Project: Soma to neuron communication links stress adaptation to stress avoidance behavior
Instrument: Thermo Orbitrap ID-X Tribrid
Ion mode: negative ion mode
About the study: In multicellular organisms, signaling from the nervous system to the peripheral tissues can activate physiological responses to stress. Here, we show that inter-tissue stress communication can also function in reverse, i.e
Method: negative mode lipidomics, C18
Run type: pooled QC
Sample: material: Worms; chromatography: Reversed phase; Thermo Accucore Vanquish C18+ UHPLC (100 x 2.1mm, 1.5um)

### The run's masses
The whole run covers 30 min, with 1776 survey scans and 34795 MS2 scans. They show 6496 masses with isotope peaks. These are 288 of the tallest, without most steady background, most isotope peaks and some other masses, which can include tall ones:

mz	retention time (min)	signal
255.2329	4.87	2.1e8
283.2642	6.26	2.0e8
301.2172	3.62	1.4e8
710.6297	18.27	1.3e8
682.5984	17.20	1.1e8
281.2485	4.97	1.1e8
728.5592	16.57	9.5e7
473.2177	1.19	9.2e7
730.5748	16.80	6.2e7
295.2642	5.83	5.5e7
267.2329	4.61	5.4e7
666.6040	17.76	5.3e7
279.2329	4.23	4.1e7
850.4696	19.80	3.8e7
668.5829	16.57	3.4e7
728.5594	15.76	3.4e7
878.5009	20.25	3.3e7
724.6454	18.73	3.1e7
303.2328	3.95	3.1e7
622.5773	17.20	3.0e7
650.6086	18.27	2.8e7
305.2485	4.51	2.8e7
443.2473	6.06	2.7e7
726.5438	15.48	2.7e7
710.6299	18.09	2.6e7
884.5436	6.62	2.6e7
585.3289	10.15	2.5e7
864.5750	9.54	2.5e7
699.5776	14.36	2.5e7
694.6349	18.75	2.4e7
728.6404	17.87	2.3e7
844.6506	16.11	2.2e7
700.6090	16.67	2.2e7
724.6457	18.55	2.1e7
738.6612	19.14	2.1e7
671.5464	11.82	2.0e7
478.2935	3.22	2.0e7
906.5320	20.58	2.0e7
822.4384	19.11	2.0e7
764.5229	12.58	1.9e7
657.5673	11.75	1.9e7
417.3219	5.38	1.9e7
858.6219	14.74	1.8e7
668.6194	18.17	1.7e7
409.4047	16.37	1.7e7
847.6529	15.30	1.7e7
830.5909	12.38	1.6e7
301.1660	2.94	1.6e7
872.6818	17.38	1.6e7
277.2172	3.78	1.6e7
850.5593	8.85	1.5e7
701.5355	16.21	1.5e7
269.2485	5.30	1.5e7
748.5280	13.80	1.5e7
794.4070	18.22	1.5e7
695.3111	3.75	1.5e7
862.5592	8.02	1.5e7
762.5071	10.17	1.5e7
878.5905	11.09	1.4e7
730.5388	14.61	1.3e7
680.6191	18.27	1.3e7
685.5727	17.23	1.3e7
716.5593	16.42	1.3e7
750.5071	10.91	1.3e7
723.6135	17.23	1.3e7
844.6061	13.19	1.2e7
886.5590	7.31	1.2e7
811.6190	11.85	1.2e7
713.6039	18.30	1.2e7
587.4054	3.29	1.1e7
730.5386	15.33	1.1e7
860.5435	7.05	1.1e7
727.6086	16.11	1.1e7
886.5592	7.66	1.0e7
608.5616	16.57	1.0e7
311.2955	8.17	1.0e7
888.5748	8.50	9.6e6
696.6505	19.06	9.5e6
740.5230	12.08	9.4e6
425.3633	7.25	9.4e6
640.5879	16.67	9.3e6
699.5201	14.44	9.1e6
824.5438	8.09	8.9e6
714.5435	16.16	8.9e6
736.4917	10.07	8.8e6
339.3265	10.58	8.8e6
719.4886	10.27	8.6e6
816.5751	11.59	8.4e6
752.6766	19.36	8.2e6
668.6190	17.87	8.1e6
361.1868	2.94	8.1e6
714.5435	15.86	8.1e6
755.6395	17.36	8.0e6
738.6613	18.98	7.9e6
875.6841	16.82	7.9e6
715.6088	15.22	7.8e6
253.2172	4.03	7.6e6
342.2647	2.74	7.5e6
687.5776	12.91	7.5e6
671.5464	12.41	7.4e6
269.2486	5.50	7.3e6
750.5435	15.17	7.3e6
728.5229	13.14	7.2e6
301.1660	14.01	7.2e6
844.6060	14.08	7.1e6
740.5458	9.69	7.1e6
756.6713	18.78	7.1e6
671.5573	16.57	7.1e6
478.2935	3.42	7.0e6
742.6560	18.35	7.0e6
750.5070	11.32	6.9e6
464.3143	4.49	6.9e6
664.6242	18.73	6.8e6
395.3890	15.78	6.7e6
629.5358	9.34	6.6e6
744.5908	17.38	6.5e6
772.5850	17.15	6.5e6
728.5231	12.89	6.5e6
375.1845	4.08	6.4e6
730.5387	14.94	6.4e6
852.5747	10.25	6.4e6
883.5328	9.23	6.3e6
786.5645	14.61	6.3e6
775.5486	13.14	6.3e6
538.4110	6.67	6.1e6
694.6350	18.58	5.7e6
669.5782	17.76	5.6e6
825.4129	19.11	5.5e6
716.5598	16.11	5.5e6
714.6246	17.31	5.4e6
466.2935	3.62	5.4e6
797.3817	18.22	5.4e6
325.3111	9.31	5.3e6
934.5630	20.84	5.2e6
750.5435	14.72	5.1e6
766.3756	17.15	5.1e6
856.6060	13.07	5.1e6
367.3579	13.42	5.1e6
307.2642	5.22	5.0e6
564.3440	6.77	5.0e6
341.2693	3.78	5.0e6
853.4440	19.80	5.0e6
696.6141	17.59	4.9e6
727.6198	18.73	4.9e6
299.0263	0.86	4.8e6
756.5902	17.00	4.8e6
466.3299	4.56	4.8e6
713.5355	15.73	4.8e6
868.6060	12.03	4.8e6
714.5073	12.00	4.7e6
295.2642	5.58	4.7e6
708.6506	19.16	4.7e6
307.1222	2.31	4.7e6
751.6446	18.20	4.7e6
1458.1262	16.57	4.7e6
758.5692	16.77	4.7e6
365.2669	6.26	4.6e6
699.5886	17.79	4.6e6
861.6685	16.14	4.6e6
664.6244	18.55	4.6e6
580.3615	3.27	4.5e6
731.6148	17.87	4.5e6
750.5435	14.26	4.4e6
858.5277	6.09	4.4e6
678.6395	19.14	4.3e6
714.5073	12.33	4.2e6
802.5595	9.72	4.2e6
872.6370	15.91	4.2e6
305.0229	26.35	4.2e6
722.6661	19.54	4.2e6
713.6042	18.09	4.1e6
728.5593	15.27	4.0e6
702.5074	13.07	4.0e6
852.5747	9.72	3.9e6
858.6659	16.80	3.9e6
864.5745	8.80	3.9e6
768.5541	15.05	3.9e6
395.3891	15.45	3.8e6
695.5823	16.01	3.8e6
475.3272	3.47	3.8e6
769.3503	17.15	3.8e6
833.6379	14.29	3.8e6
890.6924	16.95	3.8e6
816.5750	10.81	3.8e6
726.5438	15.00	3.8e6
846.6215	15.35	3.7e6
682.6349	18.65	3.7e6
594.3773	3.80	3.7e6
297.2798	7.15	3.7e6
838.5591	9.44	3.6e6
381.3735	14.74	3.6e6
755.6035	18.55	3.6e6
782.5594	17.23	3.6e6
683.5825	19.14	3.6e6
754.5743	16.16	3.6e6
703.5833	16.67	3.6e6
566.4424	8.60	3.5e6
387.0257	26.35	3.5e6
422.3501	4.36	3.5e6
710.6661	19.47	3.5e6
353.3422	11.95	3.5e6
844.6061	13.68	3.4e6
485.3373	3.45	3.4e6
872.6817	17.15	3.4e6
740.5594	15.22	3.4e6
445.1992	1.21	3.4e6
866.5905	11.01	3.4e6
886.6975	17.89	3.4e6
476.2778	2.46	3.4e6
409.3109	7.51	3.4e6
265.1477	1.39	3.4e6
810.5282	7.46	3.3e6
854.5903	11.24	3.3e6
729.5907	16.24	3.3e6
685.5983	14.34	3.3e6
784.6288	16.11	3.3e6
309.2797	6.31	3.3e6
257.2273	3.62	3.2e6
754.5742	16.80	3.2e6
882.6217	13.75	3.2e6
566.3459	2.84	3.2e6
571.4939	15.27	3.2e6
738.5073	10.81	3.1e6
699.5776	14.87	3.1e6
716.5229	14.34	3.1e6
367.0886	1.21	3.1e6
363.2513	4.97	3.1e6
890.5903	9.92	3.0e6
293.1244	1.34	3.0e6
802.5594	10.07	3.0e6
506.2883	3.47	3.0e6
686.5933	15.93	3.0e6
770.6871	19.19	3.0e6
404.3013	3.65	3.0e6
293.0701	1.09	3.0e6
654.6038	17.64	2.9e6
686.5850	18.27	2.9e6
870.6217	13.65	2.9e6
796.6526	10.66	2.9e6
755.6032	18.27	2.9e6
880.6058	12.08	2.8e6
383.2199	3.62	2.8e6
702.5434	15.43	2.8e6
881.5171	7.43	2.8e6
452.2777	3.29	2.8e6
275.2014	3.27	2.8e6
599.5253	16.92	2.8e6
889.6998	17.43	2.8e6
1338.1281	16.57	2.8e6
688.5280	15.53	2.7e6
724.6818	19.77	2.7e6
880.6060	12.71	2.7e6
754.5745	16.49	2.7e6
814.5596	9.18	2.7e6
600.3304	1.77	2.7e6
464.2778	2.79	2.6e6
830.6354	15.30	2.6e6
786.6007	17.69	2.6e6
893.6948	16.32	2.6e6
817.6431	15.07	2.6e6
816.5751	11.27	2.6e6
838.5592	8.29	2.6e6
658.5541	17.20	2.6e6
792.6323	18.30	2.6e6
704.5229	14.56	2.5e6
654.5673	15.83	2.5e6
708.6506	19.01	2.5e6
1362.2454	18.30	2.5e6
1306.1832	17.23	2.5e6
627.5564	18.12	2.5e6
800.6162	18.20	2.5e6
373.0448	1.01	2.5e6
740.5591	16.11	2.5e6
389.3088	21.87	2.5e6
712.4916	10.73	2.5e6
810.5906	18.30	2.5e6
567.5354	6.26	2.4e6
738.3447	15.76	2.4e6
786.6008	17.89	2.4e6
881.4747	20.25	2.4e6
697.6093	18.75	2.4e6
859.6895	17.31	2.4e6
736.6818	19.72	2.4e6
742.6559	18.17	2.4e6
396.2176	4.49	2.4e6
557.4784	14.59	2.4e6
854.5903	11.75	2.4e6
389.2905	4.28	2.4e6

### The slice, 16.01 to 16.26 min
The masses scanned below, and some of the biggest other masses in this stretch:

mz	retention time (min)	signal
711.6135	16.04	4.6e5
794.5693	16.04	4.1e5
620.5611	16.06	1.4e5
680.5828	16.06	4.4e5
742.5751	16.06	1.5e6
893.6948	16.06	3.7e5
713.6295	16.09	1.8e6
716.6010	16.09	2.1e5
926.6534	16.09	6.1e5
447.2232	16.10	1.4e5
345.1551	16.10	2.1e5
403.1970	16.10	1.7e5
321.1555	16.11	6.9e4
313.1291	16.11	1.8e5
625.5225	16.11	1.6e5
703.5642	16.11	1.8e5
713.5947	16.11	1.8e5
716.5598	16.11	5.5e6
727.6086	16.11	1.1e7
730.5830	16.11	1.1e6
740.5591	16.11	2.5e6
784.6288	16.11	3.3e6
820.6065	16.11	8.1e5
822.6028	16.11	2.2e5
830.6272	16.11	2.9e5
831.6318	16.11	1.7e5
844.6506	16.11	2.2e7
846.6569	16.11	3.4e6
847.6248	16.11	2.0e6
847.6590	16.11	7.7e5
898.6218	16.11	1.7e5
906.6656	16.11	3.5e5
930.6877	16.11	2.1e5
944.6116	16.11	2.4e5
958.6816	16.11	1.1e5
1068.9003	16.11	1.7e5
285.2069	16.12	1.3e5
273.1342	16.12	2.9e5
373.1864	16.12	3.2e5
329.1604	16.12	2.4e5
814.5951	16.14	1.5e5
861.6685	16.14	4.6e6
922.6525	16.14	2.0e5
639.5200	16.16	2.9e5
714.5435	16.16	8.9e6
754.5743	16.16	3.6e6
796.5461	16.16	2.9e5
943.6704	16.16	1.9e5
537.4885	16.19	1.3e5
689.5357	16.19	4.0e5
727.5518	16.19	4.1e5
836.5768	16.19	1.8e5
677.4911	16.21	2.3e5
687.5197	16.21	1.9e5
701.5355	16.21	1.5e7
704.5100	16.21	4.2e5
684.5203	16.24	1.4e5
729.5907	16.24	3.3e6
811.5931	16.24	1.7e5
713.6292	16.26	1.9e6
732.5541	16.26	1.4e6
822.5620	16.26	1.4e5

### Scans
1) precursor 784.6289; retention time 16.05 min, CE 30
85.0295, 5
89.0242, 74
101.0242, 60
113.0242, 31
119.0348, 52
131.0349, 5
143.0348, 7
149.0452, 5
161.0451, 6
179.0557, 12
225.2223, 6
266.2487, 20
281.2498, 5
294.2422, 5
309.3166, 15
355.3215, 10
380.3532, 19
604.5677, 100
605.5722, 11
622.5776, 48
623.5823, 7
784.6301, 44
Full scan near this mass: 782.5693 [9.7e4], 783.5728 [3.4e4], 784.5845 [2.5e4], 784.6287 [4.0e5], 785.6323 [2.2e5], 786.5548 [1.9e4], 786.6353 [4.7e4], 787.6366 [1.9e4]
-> [M-H]- of HexCer 39:1;O3, C45H87NO9.
Assigned peaks: 784.6301 C45H86NO9- precursor | 622.5776 C39H76NO4- | 604.5677 C39H74NO3- | 380.3532 C24H46NO2- | 355.3215 C22H43O3- | 309.3166 C21H41O- | 266.2487 C17H32NO- | 225.2223 C15H29O- | 179.0557 C6H11O6- | 161.0451 C6H9O5- | 149.0452 C5H9O5- | 143.0348 C6H7O4- | 131.0349 C5H7O4- | 119.0348 C4H7O4- | 113.0242 C5H5O3- | 101.0242 C4H5O3- | 89.0242 C3H5O3- | 85.0295 C4H5O2-

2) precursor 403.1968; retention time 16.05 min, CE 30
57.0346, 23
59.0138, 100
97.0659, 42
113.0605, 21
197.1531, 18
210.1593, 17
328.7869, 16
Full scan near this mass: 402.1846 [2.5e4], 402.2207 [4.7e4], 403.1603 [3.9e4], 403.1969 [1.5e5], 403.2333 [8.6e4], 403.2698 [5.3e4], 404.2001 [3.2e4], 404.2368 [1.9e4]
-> Composition C19H31O9-; not identified further.
Assigned peaks: 113.0605 C6H9O2- | 97.0659 C6H9O- | 59.0138 C2H3O2- | 57.0346 C3H5O-

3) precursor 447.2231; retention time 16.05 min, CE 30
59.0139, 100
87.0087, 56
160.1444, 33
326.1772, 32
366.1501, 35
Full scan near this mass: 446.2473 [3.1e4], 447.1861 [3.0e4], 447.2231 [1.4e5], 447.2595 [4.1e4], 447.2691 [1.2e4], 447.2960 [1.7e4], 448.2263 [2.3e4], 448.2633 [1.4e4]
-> Best ion formula, uncertain: C21H35O10-.
Assigned peaks: 87.0087 C3H3O3- | 59.0139 C2H3O2-

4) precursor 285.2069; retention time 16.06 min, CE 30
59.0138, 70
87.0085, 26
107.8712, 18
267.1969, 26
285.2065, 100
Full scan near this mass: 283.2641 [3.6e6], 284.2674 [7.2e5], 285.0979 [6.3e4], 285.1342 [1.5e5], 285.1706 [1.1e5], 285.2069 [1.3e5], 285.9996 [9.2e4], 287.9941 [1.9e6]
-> Composition C16H29O4-; not identified further.
Assigned peaks: 285.2065 C16H29O4- precursor | 267.1969 C16H27O3- loss of H2O | 87.0085 C3H3O3- | 59.0138 C2H3O2-

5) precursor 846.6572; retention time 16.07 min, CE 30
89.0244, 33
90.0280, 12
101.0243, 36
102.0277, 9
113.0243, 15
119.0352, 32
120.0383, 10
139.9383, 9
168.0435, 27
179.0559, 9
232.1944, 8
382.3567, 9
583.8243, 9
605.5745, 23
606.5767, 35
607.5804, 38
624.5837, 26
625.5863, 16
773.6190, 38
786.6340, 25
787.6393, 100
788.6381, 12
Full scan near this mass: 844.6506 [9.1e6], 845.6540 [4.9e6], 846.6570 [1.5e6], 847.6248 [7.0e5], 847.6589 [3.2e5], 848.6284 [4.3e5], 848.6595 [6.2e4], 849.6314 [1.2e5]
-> Best ion formula, uncertain: C47H90NO11-. The selected precursor is its M+2 isotope peak.

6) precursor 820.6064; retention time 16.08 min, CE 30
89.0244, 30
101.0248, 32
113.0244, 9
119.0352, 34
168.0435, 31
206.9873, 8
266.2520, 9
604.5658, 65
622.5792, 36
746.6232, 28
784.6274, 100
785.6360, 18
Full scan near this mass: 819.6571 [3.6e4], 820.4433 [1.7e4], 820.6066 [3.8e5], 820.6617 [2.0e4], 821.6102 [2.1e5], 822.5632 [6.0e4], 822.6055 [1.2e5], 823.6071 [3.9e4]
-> Comes out with scan 1, and the two masses fit one molecule, C45H87NO9, as [M-H]- there and [M+Cl]- here. So this ion is probably C45H87ClNO9-.
Assigned peaks: 622.5792 C39H76NO4- | 604.5658 C39H74NO3- | 168.0435 C5H11ClNO3- | 119.0352 C4H7O4- | 113.0244 C5H5O3- | 101.0248 C4H5O3- | 89.0244 C3H5O3-

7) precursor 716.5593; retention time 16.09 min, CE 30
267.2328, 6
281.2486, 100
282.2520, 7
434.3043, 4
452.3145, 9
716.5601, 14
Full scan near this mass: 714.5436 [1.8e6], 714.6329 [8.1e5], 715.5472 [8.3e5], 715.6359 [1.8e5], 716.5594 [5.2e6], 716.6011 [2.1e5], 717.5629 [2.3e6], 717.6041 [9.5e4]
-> Likely formula C40H80NO7P ([M-H]-, ion C40H79NO7P-).
Assigned peaks: 716.5601 C40H79NO7P- precursor | 452.3145 C22H47NO6P- | 281.2486 C18H33O2- | 267.2328 C17H31O2-

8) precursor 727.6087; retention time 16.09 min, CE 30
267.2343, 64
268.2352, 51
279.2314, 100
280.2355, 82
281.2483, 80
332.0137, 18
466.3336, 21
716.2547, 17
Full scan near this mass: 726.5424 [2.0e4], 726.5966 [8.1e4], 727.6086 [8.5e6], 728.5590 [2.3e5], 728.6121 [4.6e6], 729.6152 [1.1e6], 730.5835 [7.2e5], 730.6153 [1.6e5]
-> Best ion formula, uncertain: C43H83O8-. This ion alone may not settle the call.

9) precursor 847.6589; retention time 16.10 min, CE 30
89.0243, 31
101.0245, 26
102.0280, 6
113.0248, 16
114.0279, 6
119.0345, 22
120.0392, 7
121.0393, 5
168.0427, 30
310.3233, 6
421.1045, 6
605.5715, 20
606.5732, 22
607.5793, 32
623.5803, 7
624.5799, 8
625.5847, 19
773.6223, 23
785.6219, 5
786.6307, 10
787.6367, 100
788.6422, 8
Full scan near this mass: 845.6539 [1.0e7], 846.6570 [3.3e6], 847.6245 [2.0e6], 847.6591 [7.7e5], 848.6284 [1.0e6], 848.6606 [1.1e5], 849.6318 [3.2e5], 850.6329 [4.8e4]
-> Not annotated. The spectrum may be mixed.

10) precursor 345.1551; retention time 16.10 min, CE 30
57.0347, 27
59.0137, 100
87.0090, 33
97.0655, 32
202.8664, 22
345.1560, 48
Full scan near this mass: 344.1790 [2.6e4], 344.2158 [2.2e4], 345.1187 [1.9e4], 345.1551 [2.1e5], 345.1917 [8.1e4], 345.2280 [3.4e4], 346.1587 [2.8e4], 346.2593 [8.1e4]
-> Composition C16H25O8-; not identified further.
Assigned peaks: 345.1560 C16H25O8- precursor | 97.0655 C6H9O- | 87.0090 C3H3O3- | 59.0137 C2H3O2- | 57.0347 C3H5O-

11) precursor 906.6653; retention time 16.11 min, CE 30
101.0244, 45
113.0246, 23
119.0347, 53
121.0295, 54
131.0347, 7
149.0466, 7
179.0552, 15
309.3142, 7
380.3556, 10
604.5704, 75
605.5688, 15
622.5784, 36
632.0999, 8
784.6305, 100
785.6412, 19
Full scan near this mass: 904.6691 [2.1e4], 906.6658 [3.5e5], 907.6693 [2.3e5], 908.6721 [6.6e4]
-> Best ion formula, uncertain: C52H92NO11-.
Assigned peaks: 784.6305 C45H86NO9- | 622.5784 C39H76NO4- | 179.0552 C6H11O6- | 131.0347 C5H7O4- | 121.0295 C7H5O2- | 119.0347 C4H7O4- | 113.0246 C5H5O3- | 101.0244 C4H5O3-

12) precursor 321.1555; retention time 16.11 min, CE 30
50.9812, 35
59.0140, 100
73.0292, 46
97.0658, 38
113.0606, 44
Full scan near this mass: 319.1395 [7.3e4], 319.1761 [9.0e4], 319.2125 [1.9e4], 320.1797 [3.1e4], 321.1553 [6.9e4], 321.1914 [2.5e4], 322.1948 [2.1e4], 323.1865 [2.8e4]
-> Best ion formula, uncertain: C14H25O8-.
Assigned peaks: 113.0606 C6H9O2- | 97.0658 C6H9O- | 73.0292 C3H5O2- | 59.0140 C2H3O2-

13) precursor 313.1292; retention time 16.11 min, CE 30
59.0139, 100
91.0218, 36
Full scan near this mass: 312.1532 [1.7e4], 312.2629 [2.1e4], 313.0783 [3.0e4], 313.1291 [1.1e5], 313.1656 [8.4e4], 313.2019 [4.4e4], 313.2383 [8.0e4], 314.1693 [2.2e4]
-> Composition C15H21O7-; not identified further. This ion alone may not settle the call.
Assigned peaks: 59.0139 C2H3O2-

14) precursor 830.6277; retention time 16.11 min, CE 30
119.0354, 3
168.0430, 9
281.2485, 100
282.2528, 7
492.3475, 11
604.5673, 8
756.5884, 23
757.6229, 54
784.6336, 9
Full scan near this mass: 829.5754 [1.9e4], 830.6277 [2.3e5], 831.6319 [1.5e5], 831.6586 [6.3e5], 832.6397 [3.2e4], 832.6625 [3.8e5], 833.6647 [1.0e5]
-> Composition C46H89NO9P-; not identified further. Likely class: Glycerophospholipids.
Assigned peaks: 604.5673 C39H74NO3- | 281.2485 C18H33O2- | 168.0430 C4H11NO4P-

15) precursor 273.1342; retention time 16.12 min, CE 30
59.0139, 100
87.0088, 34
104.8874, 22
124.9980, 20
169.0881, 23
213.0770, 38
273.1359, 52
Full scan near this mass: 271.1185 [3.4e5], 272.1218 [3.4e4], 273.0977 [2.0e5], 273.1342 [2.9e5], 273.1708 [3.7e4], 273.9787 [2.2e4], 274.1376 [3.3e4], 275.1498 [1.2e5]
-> Composition C13H21O6-; not identified further.
Assigned peaks: 273.1359 C13H21O6- precursor | 213.0770 C10H13O5- loss of C3H8O | 87.0088 C3H3O3- | 59.0139 C2H3O2-

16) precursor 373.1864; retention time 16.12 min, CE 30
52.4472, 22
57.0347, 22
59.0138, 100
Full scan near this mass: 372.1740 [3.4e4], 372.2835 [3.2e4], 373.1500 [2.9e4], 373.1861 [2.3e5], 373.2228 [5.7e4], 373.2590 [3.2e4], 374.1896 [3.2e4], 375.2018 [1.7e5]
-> Composition C18H29O8-; not identified further.
Assigned peaks: 59.0138 C2H3O2- | 57.0347 C3H5O-

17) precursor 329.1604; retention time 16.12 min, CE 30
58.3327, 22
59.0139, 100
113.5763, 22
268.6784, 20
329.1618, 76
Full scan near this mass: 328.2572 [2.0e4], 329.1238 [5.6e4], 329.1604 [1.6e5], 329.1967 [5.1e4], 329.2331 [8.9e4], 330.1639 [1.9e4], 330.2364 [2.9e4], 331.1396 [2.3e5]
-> Best ion formula, uncertain: C16H25O7-. A better scan would help confirm this. The spectrum may be mixed.
Assigned peaks: 329.1618 C16H25O7- precursor | 59.0139 C2H3O2-

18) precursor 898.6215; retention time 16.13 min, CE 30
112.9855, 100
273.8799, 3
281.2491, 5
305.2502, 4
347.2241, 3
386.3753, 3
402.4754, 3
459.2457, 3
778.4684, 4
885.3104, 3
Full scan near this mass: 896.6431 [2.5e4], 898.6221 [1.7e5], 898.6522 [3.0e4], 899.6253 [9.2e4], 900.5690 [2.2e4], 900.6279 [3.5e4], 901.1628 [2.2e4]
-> Comes out with scan 1, and the two masses fit one molecule, C45H87NO9, as [M-H]- there and [M+CF3COO]- here. Probably HexCer 39:1;O3, C45H87NO9, as [M+CF3COO]-. This ion alone may not settle the call.
Assigned peaks: 305.2502 C17H34FO3- | 281.2491 C18H33O2- | 112.9855 C2F3O2-

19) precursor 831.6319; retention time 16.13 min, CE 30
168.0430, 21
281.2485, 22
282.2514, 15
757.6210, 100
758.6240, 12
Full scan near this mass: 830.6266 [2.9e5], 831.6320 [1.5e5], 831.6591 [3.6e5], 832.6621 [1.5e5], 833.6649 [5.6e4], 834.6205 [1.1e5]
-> Best ion formula, uncertain: C46H89NO9P-. The selected precursor is its M+1 isotope peak. The spectrum may be mixed.

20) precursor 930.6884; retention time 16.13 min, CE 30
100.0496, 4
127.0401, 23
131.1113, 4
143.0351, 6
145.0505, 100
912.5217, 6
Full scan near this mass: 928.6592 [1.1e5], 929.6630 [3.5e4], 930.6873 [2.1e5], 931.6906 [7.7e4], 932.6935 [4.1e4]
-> Unassigned.

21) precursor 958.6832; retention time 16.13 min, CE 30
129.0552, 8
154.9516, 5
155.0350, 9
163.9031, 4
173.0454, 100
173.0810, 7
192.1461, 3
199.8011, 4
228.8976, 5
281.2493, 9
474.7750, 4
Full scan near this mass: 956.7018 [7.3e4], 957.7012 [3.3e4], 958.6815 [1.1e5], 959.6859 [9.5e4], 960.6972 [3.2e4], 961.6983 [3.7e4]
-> Unknown.

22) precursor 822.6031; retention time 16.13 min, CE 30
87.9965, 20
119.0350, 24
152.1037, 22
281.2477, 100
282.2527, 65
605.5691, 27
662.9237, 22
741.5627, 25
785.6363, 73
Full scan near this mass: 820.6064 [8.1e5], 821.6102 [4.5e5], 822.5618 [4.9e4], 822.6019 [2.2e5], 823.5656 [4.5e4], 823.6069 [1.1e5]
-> Best ion formula, uncertain: C45H87ClNO9-. The selected precursor is its M+2 isotope peak.

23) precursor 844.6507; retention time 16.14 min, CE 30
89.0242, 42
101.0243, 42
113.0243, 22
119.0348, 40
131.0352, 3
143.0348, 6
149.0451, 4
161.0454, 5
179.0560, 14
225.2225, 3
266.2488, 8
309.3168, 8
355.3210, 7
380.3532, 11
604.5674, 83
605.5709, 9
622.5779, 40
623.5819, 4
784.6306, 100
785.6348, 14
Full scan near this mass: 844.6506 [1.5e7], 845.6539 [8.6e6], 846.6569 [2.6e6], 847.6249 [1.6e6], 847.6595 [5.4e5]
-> Likely formula C45H87NO9 ([M+CH3COO]-, ion C47H90NO11-).
Assigned peaks: 784.6306 C45H86NO9- loss of C2H4O2 | 622.5779 C39H76NO4- | 604.5674 C39H74NO3- | 380.3532 C24H46NO2- | 355.3210 C22H43O3- | 309.3168 C21H41O- | 266.2488 C17H32NO- | 179.0560 C6H11O6- | 161.0454 C6H9O5- | 143.0348 C6H7O4- | 119.0348 C4H7O4- | 113.0243 C5H5O3- | 101.0243 C4H5O3- | 89.0242 C3H5O3-

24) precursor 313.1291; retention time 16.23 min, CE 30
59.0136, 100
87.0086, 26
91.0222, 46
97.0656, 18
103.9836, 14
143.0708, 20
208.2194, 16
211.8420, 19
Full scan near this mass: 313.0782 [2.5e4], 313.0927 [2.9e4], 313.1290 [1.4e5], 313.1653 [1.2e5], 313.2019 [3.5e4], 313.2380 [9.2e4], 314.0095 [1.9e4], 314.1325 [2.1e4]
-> Composition C15H21O7-; not identified further. This ion alone may not settle the call.
Assigned peaks: 143.0708 C7H11O3- | 97.0656 C6H9O- | 87.0086 C3H3O3- | 59.0136 C2H3O2-

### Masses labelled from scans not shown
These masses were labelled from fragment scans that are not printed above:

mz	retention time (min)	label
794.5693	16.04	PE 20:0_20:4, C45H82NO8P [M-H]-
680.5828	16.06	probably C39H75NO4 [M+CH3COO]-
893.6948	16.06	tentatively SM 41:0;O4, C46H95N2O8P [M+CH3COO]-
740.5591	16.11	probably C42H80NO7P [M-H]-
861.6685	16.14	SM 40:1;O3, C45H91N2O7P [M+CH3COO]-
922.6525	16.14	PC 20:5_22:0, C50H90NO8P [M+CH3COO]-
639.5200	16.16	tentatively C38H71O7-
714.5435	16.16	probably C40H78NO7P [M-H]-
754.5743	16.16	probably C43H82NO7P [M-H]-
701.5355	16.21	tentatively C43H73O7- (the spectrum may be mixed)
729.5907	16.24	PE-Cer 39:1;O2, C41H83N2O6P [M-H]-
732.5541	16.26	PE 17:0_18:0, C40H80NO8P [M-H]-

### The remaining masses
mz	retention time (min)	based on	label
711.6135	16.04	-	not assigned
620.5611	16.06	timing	probably [M-H]- of the molecule that gives 680.5828 (C39H75NO4)
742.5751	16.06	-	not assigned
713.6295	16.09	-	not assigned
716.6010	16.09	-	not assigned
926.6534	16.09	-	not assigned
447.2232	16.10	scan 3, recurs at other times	tentatively C21H35O10- (perhaps background, or a peak's tail)
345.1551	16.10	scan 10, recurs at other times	C16H25O8- (perhaps background, or a peak's tail)
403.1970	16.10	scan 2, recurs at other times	C19H31O9- (perhaps background, or a peak's tail)
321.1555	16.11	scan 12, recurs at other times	tentatively C14H25O8- (perhaps background, or a peak's tail)
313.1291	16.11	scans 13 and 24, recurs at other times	probably C15H21O7- (perhaps background, or a peak's tail)
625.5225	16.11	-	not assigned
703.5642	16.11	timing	probably [M+Cl]- of the molecule that gives 727.6086 (tentatively C41H80O6)
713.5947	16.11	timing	probably [M+HCOO]- of the molecule that gives 727.6086 (tentatively C41H80O6)
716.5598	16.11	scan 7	probably C40H80NO7P [M-H]-
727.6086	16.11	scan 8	tentatively C43H83O8-, which with 713.5947, 703.5642 and 730.5830 fits [M+CH3COO]- of C41H80O6
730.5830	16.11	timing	probably [M+NO3]- of the molecule that gives 727.6086 (tentatively C41H80O6)
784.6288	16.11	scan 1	HexCer 39:1;O3, C45H87NO9 [M-H]-
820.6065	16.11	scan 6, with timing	probably [M+Cl]- of the molecule that gives 784.6288 (HexCer 39:1;O3)
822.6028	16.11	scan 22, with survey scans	probably an isotope peak of 820.6065
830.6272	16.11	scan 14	C46H89NO9P-
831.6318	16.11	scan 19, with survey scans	probably an isotope peak of 830.6272
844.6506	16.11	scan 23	probably C45H87NO9 [M+CH3COO]-
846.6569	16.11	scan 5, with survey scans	probably an isotope peak of 844.6506
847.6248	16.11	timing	probably [M+NO3]- of the molecule that gives 784.6288 (HexCer 39:1;O3)
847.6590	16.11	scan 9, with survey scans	probably an isotope peak of 844.6506
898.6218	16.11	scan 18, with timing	probably [M+CF3COO]- of the molecule that gives 784.6288 (HexCer 39:1;O3)
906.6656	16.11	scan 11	tentatively C52H92NO11-
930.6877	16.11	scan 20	not assigned
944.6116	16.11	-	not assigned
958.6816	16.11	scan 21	not assigned
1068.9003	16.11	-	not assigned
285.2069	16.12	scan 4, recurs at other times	C16H29O4- (perhaps background, or a peak's tail)
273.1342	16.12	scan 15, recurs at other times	C13H21O6- (perhaps background, or a peak's tail)
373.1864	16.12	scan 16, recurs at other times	C18H29O8- (perhaps background, or a peak's tail)
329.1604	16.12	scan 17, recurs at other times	tentatively C16H25O7- (the spectrum may be mixed) (perhaps background, or a peak's tail)
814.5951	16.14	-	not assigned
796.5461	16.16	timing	probably [M-H+CH3COONa]- of the molecule that gives 714.5435 (C40H78NO7P)
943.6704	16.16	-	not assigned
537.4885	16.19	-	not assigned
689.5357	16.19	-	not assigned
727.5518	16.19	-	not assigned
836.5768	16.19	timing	probably [M-H+CH3COONa]- of the molecule that gives 754.5743 (C43H82NO7P)
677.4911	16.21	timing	probably [M+Cl]- of the molecule that gives 701.5355 (tentatively C41H70O5)
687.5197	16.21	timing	probably [M+HCOO]- of the molecule that gives 701.5355 (tentatively C41H70O5)
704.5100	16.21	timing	probably [M+NO3]- of the molecule that gives 701.5355 (tentatively C41H70O5)
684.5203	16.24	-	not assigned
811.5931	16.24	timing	probably [M-H+CH3COONa]- of the molecule that gives 729.5907 (PE-Cer 39:1;O2)
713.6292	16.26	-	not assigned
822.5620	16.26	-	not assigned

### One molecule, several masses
- At 16.06 min, 2 masses probably come from one molecule, C39H75NO4: 680.5828 [M+CH3COO]- and 620.5611 [M-H]-.
- At 16.11 min, 4 masses probably come from one molecule, HexCer 39:1;O3 (C45H87NO9): 784.6288 [M-H]-, 820.6065 [M+Cl]-, 847.6248 [M+NO3]- and 898.6218 [M+CF3COO]-.
- At 16.11 min, 4 masses probably come from one molecule, C41H80O6: 727.6086 [M+CH3COO]-, 713.5947 [M+HCOO]-, 703.5642 [M+Cl]- and 730.5830 [M+NO3]-.
- At 16.16 min, 2 masses probably come from one molecule, C40H78NO7P: 714.5435 [M-H]- and 796.5461 [M-H+CH3COONa]-.
- At 16.16 min, 2 masses probably come from one molecule, C43H82NO7P: 754.5743 [M-H]- and 836.5768 [M-H+CH3COONa]-.
- At 16.21 min, 4 masses probably come from one molecule, C41H70O5: 701.5355 [M+CH3COO]-, 687.5197 [M+HCOO]-, 677.4911 [M+Cl]- and 704.5100 [M+NO3]-.
- At 16.24 min, 2 masses probably come from one molecule, PE-Cer 39:1;O2 (C41H83N2O6P): 729.5907 [M-H]- and 811.5931 [M-H+CH3COONa]-.